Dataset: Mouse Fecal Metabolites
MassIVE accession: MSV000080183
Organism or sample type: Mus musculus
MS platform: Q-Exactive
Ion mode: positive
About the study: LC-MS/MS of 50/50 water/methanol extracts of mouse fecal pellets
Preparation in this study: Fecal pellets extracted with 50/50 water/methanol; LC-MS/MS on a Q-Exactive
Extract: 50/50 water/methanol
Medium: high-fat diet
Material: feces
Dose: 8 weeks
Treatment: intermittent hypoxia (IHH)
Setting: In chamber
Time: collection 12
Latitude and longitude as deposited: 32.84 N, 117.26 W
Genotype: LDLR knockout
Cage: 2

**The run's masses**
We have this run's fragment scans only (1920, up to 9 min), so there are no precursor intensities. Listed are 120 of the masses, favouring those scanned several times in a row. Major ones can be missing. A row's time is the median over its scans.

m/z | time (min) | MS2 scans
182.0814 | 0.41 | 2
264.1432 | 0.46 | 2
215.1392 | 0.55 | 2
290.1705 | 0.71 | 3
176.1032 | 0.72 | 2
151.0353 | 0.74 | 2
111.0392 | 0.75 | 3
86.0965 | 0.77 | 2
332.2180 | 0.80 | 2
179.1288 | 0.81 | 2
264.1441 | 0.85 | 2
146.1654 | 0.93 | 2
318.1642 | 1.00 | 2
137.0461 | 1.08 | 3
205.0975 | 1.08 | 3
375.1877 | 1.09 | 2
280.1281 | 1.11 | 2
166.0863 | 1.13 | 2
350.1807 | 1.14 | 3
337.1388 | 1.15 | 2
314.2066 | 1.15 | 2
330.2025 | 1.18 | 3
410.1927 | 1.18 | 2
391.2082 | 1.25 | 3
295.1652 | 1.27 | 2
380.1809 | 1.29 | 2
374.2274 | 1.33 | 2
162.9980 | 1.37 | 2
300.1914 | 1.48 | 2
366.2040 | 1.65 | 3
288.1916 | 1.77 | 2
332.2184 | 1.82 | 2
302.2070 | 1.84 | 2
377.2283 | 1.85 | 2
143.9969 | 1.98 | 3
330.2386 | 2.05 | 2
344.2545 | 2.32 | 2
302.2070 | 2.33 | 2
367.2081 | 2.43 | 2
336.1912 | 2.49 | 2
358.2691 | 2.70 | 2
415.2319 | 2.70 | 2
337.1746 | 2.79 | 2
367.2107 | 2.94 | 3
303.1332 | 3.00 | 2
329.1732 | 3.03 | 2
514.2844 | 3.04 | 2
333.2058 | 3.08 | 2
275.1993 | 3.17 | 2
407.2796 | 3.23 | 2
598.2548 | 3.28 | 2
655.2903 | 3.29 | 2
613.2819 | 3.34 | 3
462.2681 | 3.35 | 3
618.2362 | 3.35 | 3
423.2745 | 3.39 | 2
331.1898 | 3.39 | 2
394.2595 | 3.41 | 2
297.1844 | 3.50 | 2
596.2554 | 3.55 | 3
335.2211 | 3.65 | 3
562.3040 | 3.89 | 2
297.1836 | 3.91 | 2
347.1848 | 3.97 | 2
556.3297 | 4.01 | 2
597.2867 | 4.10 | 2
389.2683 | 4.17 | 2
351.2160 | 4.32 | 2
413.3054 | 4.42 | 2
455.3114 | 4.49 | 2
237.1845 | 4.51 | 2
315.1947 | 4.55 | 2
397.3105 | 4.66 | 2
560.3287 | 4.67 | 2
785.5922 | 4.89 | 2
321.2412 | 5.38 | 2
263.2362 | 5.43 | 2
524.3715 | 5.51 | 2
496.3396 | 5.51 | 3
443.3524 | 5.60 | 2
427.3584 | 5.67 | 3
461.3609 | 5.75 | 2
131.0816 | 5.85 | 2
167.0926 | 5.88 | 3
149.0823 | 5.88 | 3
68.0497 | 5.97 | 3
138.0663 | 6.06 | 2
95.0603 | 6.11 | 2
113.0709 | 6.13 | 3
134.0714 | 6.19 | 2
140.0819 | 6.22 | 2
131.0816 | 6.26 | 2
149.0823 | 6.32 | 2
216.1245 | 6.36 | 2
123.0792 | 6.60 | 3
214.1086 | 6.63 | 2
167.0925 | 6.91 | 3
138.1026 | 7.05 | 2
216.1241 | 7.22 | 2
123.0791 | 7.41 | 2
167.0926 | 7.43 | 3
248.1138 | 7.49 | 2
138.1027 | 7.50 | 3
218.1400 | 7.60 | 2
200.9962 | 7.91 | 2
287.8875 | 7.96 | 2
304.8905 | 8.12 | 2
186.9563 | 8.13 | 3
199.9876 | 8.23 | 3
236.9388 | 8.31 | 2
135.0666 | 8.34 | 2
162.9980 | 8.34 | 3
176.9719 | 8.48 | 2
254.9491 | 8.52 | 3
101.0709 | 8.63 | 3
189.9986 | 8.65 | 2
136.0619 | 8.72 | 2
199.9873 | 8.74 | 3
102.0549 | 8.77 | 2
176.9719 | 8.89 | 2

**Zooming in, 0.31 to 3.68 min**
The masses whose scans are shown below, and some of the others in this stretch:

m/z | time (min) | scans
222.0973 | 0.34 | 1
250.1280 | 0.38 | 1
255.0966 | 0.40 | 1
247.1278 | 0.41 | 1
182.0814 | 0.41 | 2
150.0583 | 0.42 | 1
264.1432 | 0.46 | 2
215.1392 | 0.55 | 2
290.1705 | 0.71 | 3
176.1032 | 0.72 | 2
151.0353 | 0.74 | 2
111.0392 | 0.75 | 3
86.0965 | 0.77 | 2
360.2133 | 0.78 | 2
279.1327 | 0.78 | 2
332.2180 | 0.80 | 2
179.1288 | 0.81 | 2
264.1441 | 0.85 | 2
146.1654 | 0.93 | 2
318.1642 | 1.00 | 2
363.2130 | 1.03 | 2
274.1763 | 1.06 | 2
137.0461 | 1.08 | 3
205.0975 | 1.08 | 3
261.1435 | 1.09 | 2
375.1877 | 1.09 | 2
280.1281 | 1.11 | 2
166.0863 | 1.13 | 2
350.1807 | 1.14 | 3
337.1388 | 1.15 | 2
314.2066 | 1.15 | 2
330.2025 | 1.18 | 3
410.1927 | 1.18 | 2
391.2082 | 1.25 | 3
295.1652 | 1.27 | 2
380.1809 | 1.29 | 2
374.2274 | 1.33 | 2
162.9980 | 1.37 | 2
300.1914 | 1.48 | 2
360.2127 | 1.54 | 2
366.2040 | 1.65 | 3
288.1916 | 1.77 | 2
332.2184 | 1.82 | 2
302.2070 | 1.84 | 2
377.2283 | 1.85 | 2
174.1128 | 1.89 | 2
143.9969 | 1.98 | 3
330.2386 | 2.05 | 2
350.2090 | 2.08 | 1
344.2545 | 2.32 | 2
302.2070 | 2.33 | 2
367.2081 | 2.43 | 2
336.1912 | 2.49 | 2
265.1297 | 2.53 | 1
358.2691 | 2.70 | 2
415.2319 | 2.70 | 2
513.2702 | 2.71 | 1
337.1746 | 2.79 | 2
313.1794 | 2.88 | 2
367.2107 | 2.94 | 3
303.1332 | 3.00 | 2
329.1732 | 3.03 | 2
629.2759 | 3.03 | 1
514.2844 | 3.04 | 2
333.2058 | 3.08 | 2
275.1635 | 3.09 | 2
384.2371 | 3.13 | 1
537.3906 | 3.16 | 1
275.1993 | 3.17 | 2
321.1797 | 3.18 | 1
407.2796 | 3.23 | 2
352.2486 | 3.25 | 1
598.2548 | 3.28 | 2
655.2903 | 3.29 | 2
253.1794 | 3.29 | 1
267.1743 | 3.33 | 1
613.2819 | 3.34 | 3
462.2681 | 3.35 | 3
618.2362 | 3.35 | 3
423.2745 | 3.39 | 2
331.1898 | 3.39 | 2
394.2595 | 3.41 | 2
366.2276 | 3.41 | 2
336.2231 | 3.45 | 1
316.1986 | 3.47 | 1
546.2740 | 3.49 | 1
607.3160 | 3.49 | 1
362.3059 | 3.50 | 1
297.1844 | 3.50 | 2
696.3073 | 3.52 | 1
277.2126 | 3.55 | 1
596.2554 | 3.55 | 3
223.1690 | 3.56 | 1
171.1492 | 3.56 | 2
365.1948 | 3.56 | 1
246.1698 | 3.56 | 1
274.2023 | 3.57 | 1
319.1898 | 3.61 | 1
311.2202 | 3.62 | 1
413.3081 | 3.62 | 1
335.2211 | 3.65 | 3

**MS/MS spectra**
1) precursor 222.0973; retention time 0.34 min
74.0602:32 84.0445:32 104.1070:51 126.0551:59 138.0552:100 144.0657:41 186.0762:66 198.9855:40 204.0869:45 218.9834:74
Ion C8H16NO6+, likely [M+H]+ of C8H15NO6; structure open. (p = 1.00). Class: Organooxygen compounds.
Structure candidates for C8H15NO6 [M+H]+, most likely first:
  N-Acetyl-D-Mannosamine, CC(=O)NC(C=O)C(O)C(O)C(O)CO (8%)
  N-acetylglucosamine, CC(=O)NC1C(O)OC(CO)C(O)C1O (6%)
  CN(C=O)C1C(O)OC(CO)C(O)C1O (4%)
  not listed (82%)
Peak assignments:
  m/z 204.0869 C8H14NO5+ (H2O lost)
  m/z 186.0762 C8H12NO4+ (2 H2O lost)
  m/z 144.0657 C6H10NO3+ (C2H6O3 lost)
  m/z 138.0552 C7H8NO2+
  m/z 126.0551 C6H8NO2+
  m/z 104.1070 C5H14NO+ (C3H2O5 lost)
  m/z 84.0445 C4H6NO+ (C4H10O5 lost)
  m/z 74.0602 C3H8NO+ (C5H8O5 lost)

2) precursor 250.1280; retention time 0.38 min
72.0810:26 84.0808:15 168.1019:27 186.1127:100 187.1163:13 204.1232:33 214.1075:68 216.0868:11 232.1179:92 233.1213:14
Ion C10H20NO6+, likely [M+H]+ of C10H19NO6; structure open. (p = 0.98). Class: Carboxylic acids and derivatives.
Structure candidates for C10H19NO6 [M+H]+, most likely first:
  CC(C)C(NCC1(O)OCC(O)C1O)C(=O)O (in silico) (14%)
  CC(C)C(NCC(=O)C(O)C(O)CO)C(=O)O (13%)
  O=C(O)CCCCNCC1(O)OCC(O)C1O (4%)
  not listed (69%)
Peak assignments:
  m/z 232.1179 C10H18NO5+ (H2O lost)
  m/z 216.0868 C9H14NO5+
  m/z 214.1075 C10H16NO4+ (2 H2O lost)
  m/z 204.1232 C9H18NO4+ (CH2O2 lost)
  m/z 186.1127 C9H16NO3+ (CH2O2 + H2O lost)
  m/z 168.1019 C9H14NO2+
  m/z 84.0808 C5H10N+ (C5H10O6 lost)
  m/z 72.0810 C4H10N+ (C6H10O6 lost)

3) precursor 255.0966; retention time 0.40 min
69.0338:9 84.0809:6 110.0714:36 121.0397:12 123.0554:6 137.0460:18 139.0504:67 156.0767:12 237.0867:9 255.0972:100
Composition C11H15N2O5+; not identified further. (p = 0.97).
Peak assignments:
  m/z 255.0972 precursor
  m/z 237.0867 C11H13N2O4+ (H2O lost)
  m/z 139.0504 C6H7N2O2+ (C5H8O3 lost)
  m/z 123.0554 C6H7N2O+ (C5H8O4 lost)
  m/z 121.0397 C6H5N2O+ (C5H10O4 lost)
  m/z 84.0809 C5H10N+ (C6H5NO5 lost)
  m/z 69.0338 C4H5O+ (C7H10N2O4 lost)

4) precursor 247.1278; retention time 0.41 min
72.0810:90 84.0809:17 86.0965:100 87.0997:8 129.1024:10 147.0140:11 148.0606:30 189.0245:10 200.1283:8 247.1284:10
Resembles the [M+H]+ spectrum of Leu-Glu (CC(C)CC(N)C(=O)NC(CCC(=O)O)C(=O)O, m/z 261.1445); the precursor differs by -CH2. Likely C10H18N2O5, observed as [M+H]+. The formula is firmer than the structure.
Peak assignments:
  m/z 247.1284 precursor
  m/z 148.0606 C5H10NO4+ (C5H9NO lost)
  m/z 129.1024 C6H13N2O+ (C4H6O4 lost)
  m/z 86.0965 C5H12N+ (C5H7NO5 lost)
  m/z 84.0809 C5H10N+ (C5H9NO5 lost)
  m/z 72.0810 C4H10N+ (C6H9NO5 lost)

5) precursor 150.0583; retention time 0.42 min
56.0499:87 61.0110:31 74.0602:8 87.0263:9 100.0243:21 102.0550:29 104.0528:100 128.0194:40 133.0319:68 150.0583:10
Composition C5H12NO2S+; not identified further. (p = 0.92). Class: Carboxylic acids and derivatives.
Peak assignments:
  m/z 150.0583 precursor
  m/z 133.0319 C5H9O2S+ (NH3 lost)
  m/z 104.0528 C4H10NS+ (CH2O2 lost)
  m/z 102.0550 C4H8NO2+ (CH4S lost)
  m/z 87.0263 C4H7S+ (CH5NO2 lost)
  m/z 74.0602 C3H8NO+ (C2H4OS lost)
  m/z 61.0110 C2H5S+ (C3H7NO2 lost)
  m/z 56.0499 C3H6N+ (C2H6O2S lost)

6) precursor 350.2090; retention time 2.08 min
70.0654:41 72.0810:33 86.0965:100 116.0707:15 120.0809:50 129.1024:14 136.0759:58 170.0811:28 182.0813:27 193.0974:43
Ion C18H28N3O4+, likely [M+H]+ of C18H27N3O4; structure open. (p = 0.94).
Peak assignments:
  m/z 193.0974 C10H13N2O2+ (C8H15NO2 lost)
  m/z 182.0813 C9H12NO3+ (C9H16N2O lost)
  m/z 170.0811 C8H12NO3+ (C10H16N2O lost)
  m/z 136.0759 C8H10NO+
  m/z 129.1024 C6H13N2O+
  m/z 120.0809 C8H10N+
  m/z 116.0707 C5H10NO2+
  m/z 86.0965 C5H12N+
  m/z 72.0810 C4H10N+
  m/z 70.0654 C4H8N+

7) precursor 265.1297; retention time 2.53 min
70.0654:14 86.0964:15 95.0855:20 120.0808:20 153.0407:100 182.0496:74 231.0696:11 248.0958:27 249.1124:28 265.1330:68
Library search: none. No confident formula. By mass alone: 120.0808 C8H10N+, 95.0855 C7H11+, 86.0964 C5H12N+, 70.0654 C4H8N+. Commonly read as 120.0808 (phenylalanine immonium), though other structures fit.

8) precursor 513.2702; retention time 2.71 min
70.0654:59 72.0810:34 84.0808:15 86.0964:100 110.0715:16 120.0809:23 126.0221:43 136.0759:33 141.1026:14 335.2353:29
Tentative composition C26H42NO7S+. The selected precursor is its M+1 isotope peak. (p = 0.59)

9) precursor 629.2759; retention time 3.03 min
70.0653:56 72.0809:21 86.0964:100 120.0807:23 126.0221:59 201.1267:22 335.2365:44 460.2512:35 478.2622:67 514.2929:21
Composition C26H49N2O11S2+; not identified further. This ion alone may not settle the call. (p = 0.91).
Peak assignments:
  m/z 201.1267 C14H17O+
  m/z 126.0221 C2H8NO3S+
  m/z 120.0807 C8H10N+
  m/z 86.0964 C5H12N+
  m/z 72.0809 C4H10N+
  m/z 70.0653 C4H8N+

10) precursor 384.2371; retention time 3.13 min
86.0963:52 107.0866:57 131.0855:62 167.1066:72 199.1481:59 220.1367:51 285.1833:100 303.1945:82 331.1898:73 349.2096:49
Composition C20H34NO6+; not identified further. (p = 1.00).
Peak assignments:
  m/z 331.1898 C20H27O4+ (2 H2O + NH3 lost)
  m/z 303.1945 C19H27O3+
  m/z 285.1833 C19H25O2+
  m/z 199.1481 C15H19+
  m/z 167.1066 C10H15O2+
  m/z 131.0855 C10H11+
  m/z 107.0866 C8H11+

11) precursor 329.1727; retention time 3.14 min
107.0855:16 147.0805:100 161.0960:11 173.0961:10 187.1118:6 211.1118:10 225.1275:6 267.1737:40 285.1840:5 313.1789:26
Composition C20H25O4+; not identified further. (p = 1.00).
Peak assignments:
  m/z 285.1840 C19H25O2+ (CO2 lost)
  m/z 267.1737 C19H23O+ (CH2O3 lost)
  m/z 225.1275 C16H17O+ (C4H8O3 lost)
  m/z 211.1118 C15H15O+ (C5H10O3 lost)
  m/z 187.1118 C13H15O+ (C7H10O3 lost)
  m/z 173.0961 C12H13O+ (C8H12O3 lost)
  m/z 161.0960 C11H13O+ (C9H12O3 lost)
  m/z 147.0805 C10H11O+ (C10H14O3 lost)
  m/z 107.0855 C8H11+

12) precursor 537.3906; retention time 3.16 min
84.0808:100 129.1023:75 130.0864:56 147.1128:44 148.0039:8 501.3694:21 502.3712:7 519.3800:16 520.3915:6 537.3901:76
Ion C30H53N2O6+, likely [M+H]+ of C30H52N2O6; structure open. (p = 0.98). Class: Steroids and steroid derivatives.
Structure candidates for C30H52N2O6 [M+H]+, most likely first:
  Lys-bMCA, CC(CCC(=O)NC(CCCCN)C(=O)O)C1CCC2C3C(O)C(O)C4CC(O)CCC4(C)C3CCC12C (in silico) (7%)
  Lys-CA, CC(CCC(=O)NC(CCCCN)C(=O)O)C1CCC2C3C(O)CC4CC(O)CCC4(C)C3CC(O)C12C (5%)
  not listed (88%)
Peak assignments:
  m/z 537.3901 precursor
  m/z 519.3800 C30H51N2O5+ (H2O lost)
  m/z 501.3694 C30H49N2O4+ (2 H2O lost)
  m/z 147.1128 C6H15N2O2+
  m/z 130.0864 C6H12NO2+
  m/z 129.1023 C6H13N2O+
  m/z 84.0808 C5H10N+

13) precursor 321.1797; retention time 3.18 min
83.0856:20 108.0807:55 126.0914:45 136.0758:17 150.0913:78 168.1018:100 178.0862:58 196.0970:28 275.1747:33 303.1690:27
Ion C17H25N2O4+, likely [M+H]+ of C17H24N2O4; structure open. (p = 0.92).
Peak assignments:
  m/z 303.1690 C17H23N2O3+ (H2O lost)
  m/z 275.1747 C16H23N2O2+ (CH2O2 lost)
  m/z 196.0970 C10H14NO3+ (C7H11NO lost)
  m/z 178.0862 C10H12NO2+ (C7H13NO2 lost)
  m/z 168.1018 C9H14NO2+ (C8H11NO2 lost)
  m/z 150.0913 C9H12NO+ (C8H13NO3 lost)
  m/z 136.0758 C8H10NO+ (C9H15NO3 lost)
  m/z 126.0914 C7H12NO+ (C10H13NO3 lost)
  m/z 108.0807 C7H10N+
  m/z 83.0856 C6H11+

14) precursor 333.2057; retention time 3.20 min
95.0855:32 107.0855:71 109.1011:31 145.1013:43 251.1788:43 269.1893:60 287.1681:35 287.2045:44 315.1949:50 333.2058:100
Composition C20H29O4+; not identified further. (p = 1.00).
Peak assignments:
  m/z 333.2058 precursor
  m/z 315.1949 C20H27O3+ (H2O lost)
  m/z 269.1893 C19H25O+ (CH2O2 + H2O lost)
  m/z 251.1788 C19H23+
  m/z 145.1013 C11H13+ (C9H16O4 lost)
  m/z 109.1011 C8H13+
  m/z 107.0855 C8H11+
  m/z 95.0855 C7H11+

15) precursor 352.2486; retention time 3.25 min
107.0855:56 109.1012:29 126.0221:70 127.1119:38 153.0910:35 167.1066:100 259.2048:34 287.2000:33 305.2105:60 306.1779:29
Ion C20H34NO4+, likely [M+NH4]+ of C20H30O4; structure open. (p = 0.93).
Structure candidates for C20H30O4 [M+NH4]+, most likely first:
  9,13-Epidioxy-8(14)-abieten-18-oic acid, CC(C)C12C=C3CCC4C(C)(C(=O)O)CCCC4(C)C3(CC1)OO2 (14%)
  not listed (86%)
Peak assignments:
  m/z 305.2105 C19H29O3+ (CH5NO lost)
  m/z 287.2000 C19H27O2+
  m/z 259.2048 C18H27O+ (C2H7NO3 lost)
  m/z 167.1066 C10H15O2+ (C10H19NO2 lost)
  m/z 153.0910 C9H13O2+ (C11H21NO2 lost)
  m/z 127.1119 C8H15O+
  m/z 109.1012 C8H13+
  m/z 107.0855 C8H11+

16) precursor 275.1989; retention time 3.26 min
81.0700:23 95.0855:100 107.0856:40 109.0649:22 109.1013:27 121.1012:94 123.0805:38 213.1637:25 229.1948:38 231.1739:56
Composition C18H27O2+; not identified further. (p = 1.00).
Peak assignments:
  m/z 231.1739 C16H23O+ (C2H4O lost)
  m/z 229.1948 C17H25+ (CH2O2 lost)
  m/z 213.1637 C16H21+ (C2H6O2 lost)
  m/z 123.0805 C8H11O+ (C10H16O lost)
  m/z 121.1012 C9H13+ (C9H14O2 lost)
  m/z 109.1013 C8H13+ (C10H14O2 lost)
  m/z 109.0649 C7H9O+ (C11H18O lost)
  m/z 107.0856 C8H11+ (C10H16O2 lost)
  m/z 95.0855 C7H11+ (C11H16O2 lost)
  m/z 81.0700 C6H9+ (C12H18O2 lost)

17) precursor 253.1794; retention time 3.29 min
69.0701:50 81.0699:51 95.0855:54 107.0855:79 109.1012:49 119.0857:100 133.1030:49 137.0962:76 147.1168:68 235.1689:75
Composition C15H25O3+; not identified further. (p = 1.00).
Peak assignments:
  m/z 235.1689 C15H23O2+ (H2O lost)
  m/z 147.1168 C11H15+ (C4H10O3 lost)
  m/z 137.0962 C9H13O+ (C6H12O2 lost)
  m/z 119.0857 C9H11+ (C6H14O3 lost)
  m/z 109.1012 C8H13+ (C7H12O3 lost)
  m/z 107.0855 C8H11+ (C7H14O3 lost)
  m/z 95.0855 C7H11+ (C8H14O3 lost)
  m/z 81.0699 C6H9+ (C9H16O3 lost)
  m/z 69.0701 C5H9+ (C10H16O3 lost)

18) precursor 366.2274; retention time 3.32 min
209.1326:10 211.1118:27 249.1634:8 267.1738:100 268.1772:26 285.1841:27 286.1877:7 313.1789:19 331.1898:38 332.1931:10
Ion C20H32NO5+, likely [M+NH4]+ of C20H28O5; structure open. (p = 0.95). Class: Prenol lipids.
Peak assignments:
  m/z 331.1898 C20H27O4+ (H2O + NH3 lost)
  m/z 313.1789 C20H25O3+ (2 H2O + NH3 lost)
  m/z 285.1841 C19H25O2+
  m/z 267.1738 C19H23O+
  m/z 249.1634 C19H21+

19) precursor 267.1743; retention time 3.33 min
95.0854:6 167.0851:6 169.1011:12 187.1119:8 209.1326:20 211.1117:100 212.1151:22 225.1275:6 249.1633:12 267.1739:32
Composition C19H23O+; not identified further. (p = 0.99).
Peak assignments:
  m/z 267.1739 precursor
  m/z 249.1633 C19H21+ (H2O lost)
  m/z 225.1275 C16H17O+ (C3H6 lost)
  m/z 211.1117 C15H15O+ (C4H8 lost)
  m/z 209.1326 C16H17+ (C3H6O lost)
  m/z 187.1119 C13H15O+ (C6H8 lost)
  m/z 169.1011 C13H13+ (C6H10O lost)
  m/z 167.0851 C13H11+ (C6H12O lost)
  m/z 95.0854 C7H11+ (C12H12O lost)

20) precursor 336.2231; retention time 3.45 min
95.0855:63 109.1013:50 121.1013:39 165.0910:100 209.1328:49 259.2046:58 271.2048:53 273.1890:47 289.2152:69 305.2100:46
Tentative composition C20H31O4+. The selected precursor is its M+1 isotope peak. (p = 0.85)

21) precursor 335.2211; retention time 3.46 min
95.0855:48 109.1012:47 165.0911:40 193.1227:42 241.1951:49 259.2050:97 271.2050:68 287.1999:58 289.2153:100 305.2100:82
Ion C20H31O4+, likely [M+H]+ of C20H30O4; structure open. (p = 0.82).
Peak assignments:
  m/z 305.2100 C19H29O3+ (CH2O lost)
  m/z 289.2153 C19H29O2+ (CH2O2 lost)
  m/z 287.1999 C19H27O2+ (CH4O2 lost)
  m/z 271.2050 C19H27O+ (CH2O2 + H2O lost)
  m/z 259.2050 C18H27O+ (C2H4O3 lost)
  m/z 241.1951 C18H25+ (C2H6O4 lost)
  m/z 193.1227 C12H17O2+ (C8H14O2 lost)
  m/z 165.0911 C10H13O2+ (C10H18O2 lost)
  m/z 109.1012 C8H13+
  m/z 95.0855 C7H11+

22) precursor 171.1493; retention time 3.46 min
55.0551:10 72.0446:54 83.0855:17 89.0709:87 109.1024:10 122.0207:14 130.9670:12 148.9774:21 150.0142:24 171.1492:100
Tentatively 3-Cyclohexyl-1,1-dimethylurea, CN(C)C(=O)NC1CCCCC1 (C9H18N2O, [M+H]+). (p = 0.61).
Structure candidates for C9H18N2O [M+H]+, most likely first:
  3-Cyclohexyl-1,1-dimethylurea, CN(C)C(=O)NC1CCCCC1 (61%)
  not listed (39%)
Peak assignments:
  m/z 171.1492 precursor
  m/z 109.1024 C8H13+ (CH6N2O lost)
  m/z 89.0709 C3H9N2O+ (C6H10 lost)
  m/z 83.0855 C6H11+ (C3H8N2O lost)
  m/z 72.0446 C3H6NO+ (C6H13N lost)
  m/z 55.0551 C4H7+ (C5H12N2O lost)

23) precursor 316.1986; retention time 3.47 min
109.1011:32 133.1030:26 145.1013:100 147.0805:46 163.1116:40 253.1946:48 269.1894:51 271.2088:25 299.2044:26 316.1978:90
Tentative composition C20H27O3+. The selected precursor is its M+1 isotope peak. (p = 0.86)

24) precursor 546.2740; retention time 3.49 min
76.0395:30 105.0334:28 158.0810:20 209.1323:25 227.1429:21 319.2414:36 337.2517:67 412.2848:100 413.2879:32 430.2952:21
[M+H]+ of C26H43NO9S; a weak lead is CC(CCC(=O)NCC(=O)O)C1CCC2C3C(O)CC4CC(OS(=O)(=O)O)CCC4(C)C3CC(O)C12C or something close to it. (p = 0.52). Class: Steroids and steroid derivatives.
Structure candidates for C26H43NO9S [M+H]+, most likely first:
  CC(CCC(=O)NCC(=O)O)C1CCC2C3C(O)CC4CC(OS(=O)(=O)O)CCC4(C)C3CC(O)C12C (20%)
  CC(CCC(=O)NCC(=O)O)C1CCC2C3C(OS(=O)(=O)O)CC4CC(O)CCC4(C)C3CC(O)C12C (6%)
  not listed (74%)
Peak assignments:
  m/z 430.2952 C23H44NO4S+ (C3O5 lost)
  m/z 412.2848 C23H42NO3S+ (C3H2O6 lost)
  m/z 337.2517 C24H33O+
  m/z 319.2414 C24H31+
  m/z 227.1429 C16H19O+
  m/z 209.1323 C16H17+
  m/z 158.0810 C7H12NO3+
  m/z 105.0334 C7H5O+
  m/z 76.0395 C2H6NO2+

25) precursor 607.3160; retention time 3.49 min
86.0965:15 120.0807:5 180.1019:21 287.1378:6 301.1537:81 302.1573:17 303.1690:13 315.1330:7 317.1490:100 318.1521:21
Ion C33H43N4O7+, likely [M+H]+ of C33H42N4O7; structure open. (p = 0.89). Class: Tetrapyrroles and derivatives. This scan alone may not settle the call.
Peak assignments:
  m/z 317.1490 C17H21N2O4+
  m/z 315.1330 C17H19N2O4+
  m/z 301.1537 C17H21N2O3+
  m/z 287.1378 C16H19N2O3+
  m/z 180.1019 C10H14NO2+
  m/z 120.0807 C8H10N+
  m/z 86.0965 C5H12N+

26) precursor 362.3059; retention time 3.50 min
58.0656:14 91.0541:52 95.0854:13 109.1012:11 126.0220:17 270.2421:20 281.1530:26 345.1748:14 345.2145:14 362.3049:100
[M]+ of C23H40NO2; a weak lead is C[N+](C)(CCCCCCCCCCCCCC(=O)O)Cc1ccccc1 or something close to it. (p = 0.62).
Peak assignments:
  m/z 362.3049 precursor
  m/z 270.2421 C16H32NO2+ (C7H8 lost)
  m/z 109.1012 C8H13+
  m/z 95.0854 C7H11+
  m/z 91.0541 C7H7+
  m/z 58.0656 C3H8N+

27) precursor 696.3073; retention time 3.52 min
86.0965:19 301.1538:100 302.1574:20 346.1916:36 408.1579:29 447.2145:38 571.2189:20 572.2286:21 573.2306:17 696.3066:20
Ion C35H46N5O8S+, likely [M+H]+ of C35H45N5O8S; structure open. (p = 0.81). Class: Tetrapyrroles and derivatives.
Peak assignments:
  m/z 696.3066 precursor
  m/z 86.0965 C5H12N+

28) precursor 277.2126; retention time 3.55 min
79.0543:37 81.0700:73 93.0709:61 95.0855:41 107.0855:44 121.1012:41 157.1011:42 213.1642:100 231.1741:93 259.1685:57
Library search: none. No confident formula. By mass alone: 95.0855 C7H11+, 81.0700 C6H9+.

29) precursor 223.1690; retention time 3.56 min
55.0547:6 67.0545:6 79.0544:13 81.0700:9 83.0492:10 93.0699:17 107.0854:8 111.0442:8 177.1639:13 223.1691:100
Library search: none. No confident formula. Neutral losses: CH2O2 to 177.1639. By mass alone: 107.0854 C8H11+, 93.0699 C7H9+, 81.0700 C6H9+, 79.0544 C6H7+, 67.0545 C5H7+, 55.0547 C4H7+.

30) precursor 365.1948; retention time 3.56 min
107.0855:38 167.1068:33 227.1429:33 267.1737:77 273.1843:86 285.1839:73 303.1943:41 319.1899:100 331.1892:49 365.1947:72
Ion C20H29O6+, likely [M+H]+ of C20H28O6; structure open. (p = 0.76).
Peak assignments:
  m/z 365.1947 precursor
  m/z 319.1899 C19H27O4+ (CH2O2 lost)
  m/z 303.1943 C19H27O3+ (CH2O3 lost)
  m/z 285.1839 C19H25O2+ (CH4O4 lost)
  m/z 273.1843 C18H25O2+ (C2H4O4 lost)
  m/z 267.1737 C19H23O+
  m/z 227.1429 C16H19O+ (C4H10O5 lost)
  m/z 167.1068 C10H15O2+ (C10H14O4 lost)
  m/z 107.0855 C8H11+

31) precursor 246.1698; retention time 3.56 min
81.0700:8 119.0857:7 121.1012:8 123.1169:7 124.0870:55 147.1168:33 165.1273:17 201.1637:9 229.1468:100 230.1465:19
Composition C12H24NO4+; not identified further.

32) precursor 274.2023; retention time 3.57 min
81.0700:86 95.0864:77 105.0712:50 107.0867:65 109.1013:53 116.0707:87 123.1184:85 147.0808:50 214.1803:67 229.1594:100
Tentative composition C14H28NO4+. This scan alone may not settle the call. (p = 0.76).
Peak assignments:
  m/z 214.1803 C12H24NO2+ (C2H4O2 lost)
  m/z 147.0808 C10H11O+
  m/z 109.1013 C8H13+ (C6H15NO4 lost)
  m/z 107.0867 C8H11+
  m/z 105.0712 C8H9+
  m/z 95.0864 C7H11+ (C7H17NO4 lost)
  m/z 81.0700 C6H9+ (C8H19NO4 lost)

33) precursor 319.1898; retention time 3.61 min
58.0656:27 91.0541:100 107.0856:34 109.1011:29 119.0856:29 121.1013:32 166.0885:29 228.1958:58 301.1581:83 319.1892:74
Tentative composition C19H27O4+.

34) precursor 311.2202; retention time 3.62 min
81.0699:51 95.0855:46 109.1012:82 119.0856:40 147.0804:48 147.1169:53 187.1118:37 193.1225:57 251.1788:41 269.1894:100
Composition C18H31O4+; not identified further. This scan alone may not settle the call. (p = 0.90).
Peak assignments:
  m/z 193.1225 C12H17O2+ (C6H14O2 lost)
  m/z 147.1169 C11H15+ (C7H16O4 lost)
  m/z 147.0804 C10H11O+
  m/z 119.0856 C9H11+ (C9H20O4 lost)
  m/z 109.1012 C8H13+
  m/z 95.0855 C7H11+
  m/z 81.0699 C6H9+

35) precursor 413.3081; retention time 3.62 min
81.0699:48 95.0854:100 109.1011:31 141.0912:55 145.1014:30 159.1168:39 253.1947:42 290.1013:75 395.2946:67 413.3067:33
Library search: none. No confident formula. By mass alone: 159.1168 C12H15+, 145.1014 C11H13+, 109.1011 C8H13+, 95.0854 C7H11+, 81.0699 C6H9+.

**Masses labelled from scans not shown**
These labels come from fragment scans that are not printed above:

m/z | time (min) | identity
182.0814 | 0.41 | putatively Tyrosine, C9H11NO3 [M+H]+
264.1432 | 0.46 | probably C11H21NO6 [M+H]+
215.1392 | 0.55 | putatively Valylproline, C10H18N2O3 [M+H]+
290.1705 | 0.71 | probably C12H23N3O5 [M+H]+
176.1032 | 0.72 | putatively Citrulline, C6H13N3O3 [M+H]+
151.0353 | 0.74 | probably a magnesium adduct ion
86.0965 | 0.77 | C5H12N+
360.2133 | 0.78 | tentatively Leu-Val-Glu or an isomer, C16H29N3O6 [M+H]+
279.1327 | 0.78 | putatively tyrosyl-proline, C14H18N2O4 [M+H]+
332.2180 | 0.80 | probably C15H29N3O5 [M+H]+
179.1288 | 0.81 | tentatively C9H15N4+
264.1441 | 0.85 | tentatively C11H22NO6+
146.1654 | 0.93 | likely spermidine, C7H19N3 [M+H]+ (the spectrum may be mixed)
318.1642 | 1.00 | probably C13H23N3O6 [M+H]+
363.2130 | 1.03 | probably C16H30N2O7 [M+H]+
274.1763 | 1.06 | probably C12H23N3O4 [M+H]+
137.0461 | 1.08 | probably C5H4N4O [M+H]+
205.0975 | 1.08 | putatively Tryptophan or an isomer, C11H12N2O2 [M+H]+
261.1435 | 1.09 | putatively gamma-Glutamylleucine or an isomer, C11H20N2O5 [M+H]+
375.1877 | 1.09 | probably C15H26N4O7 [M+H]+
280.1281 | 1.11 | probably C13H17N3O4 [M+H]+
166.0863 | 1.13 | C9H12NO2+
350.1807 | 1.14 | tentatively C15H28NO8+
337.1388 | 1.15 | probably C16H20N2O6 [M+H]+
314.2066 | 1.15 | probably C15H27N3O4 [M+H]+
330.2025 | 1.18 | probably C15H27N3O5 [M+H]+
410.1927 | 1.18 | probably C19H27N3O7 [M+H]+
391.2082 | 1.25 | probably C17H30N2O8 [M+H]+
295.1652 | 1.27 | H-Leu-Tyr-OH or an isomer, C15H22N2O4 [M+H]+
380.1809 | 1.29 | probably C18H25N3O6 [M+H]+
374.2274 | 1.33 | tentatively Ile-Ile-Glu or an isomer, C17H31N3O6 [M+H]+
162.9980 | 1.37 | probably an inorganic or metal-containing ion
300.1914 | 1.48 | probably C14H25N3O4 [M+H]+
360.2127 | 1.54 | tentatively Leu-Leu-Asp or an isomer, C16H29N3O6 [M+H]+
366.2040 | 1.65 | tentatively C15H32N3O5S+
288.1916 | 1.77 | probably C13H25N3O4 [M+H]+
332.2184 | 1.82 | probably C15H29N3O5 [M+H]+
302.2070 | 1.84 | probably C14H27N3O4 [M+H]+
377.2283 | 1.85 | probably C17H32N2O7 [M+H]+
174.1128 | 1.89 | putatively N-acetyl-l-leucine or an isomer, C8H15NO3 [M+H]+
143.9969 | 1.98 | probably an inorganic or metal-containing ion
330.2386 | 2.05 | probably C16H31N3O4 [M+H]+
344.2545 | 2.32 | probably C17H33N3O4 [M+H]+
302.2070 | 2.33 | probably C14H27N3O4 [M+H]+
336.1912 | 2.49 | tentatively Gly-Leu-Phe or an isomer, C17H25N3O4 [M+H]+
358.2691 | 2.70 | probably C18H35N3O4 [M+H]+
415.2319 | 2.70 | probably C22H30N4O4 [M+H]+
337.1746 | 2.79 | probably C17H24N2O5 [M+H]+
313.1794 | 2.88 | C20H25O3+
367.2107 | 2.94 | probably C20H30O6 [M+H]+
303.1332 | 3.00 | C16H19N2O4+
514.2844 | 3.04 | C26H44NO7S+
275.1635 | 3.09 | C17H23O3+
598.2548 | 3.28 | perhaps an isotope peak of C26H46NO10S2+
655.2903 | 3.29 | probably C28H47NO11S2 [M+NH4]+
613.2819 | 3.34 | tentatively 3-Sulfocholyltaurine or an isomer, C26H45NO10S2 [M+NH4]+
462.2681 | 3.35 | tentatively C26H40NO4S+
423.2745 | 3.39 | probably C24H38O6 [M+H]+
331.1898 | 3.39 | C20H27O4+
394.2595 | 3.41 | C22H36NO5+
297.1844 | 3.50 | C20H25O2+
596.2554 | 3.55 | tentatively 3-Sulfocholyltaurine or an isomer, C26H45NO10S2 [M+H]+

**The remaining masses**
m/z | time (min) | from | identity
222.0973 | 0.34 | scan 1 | probably C8H15NO6 [M+H]+
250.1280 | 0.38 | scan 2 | probably C10H19NO6 [M+H]+
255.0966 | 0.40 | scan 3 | C11H15N2O5+
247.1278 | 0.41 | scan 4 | probably C10H18N2O5 [M+H]+
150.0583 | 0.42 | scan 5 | C5H12NO2S+
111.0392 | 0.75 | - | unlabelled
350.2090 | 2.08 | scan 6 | probably C18H27N3O4 [M+H]+
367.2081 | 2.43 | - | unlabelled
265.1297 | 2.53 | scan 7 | unlabelled
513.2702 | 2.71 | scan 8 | perhaps an isotope peak of C26H42NO7S+
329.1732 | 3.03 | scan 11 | C20H25O4+
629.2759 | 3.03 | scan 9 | probably C26H49N2O11S2+
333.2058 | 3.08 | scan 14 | C20H29O4+
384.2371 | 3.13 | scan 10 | C20H34NO6+
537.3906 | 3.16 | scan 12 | probably C30H52N2O6 [M+H]+
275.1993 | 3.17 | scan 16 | C18H27O2+
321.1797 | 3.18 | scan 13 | probably C17H24N2O4 [M+H]+
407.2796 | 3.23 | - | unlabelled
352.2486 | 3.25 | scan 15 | probably C20H30O4 [M+NH4]+
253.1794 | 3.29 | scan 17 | C15H25O3+
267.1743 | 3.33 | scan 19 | C19H23O+
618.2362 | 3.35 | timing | probably [M+Na]+ of the molecule that gives 613.2819 (tentatively 3-Sulfocholyltaurine or an isomer)
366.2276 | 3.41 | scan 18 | probably C20H28O5 [M+NH4]+
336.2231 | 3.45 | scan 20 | perhaps an isotope peak of C20H31O4+
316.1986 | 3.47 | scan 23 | perhaps an isotope peak of C20H27O3+
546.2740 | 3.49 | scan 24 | tentatively CC(CCC(=O)NCC(=O)O)C1CCC2C3C(O)CC4CC(OS(=O)(=O)O)CCC4(C)C3CC(O)C12C or an isomer, C26H43NO9S [M+H]+
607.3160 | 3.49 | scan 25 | probably C33H42N4O7 [M+H]+
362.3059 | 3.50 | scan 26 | tentatively C[N+](C)(CCCCCCCCCCCCCC(=O)O)Cc1ccccc1 or an isomer, C23H40NO2 [M]+
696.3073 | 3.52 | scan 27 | probably C35H45N5O8S [M+H]+
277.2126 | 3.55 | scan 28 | unlabelled
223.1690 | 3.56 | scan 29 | unlabelled
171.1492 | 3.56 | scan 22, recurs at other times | tentatively 3-Cyclohexyl-1,1-dimethylurea, C9H18N2O [M+H]+ (perhaps background, or a peak's tail)
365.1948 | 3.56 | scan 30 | probably C20H28O6 [M+H]+
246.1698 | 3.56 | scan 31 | probably C12H24NO4+
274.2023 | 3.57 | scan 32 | tentatively C14H28NO4+
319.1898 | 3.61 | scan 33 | tentatively C19H27O4+
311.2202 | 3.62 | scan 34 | probably C18H31O4+
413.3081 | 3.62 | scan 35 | unlabelled
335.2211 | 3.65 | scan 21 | probably C20H30O4 [M+H]+

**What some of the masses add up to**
- At 3.34 min, 2 masses probably come from one molecule, tentatively 3-Sulfocholyltaurine or an isomer (C26H45NO10S2): 613.2819 [M+NH4]+ and 618.2362 [M+Na]+.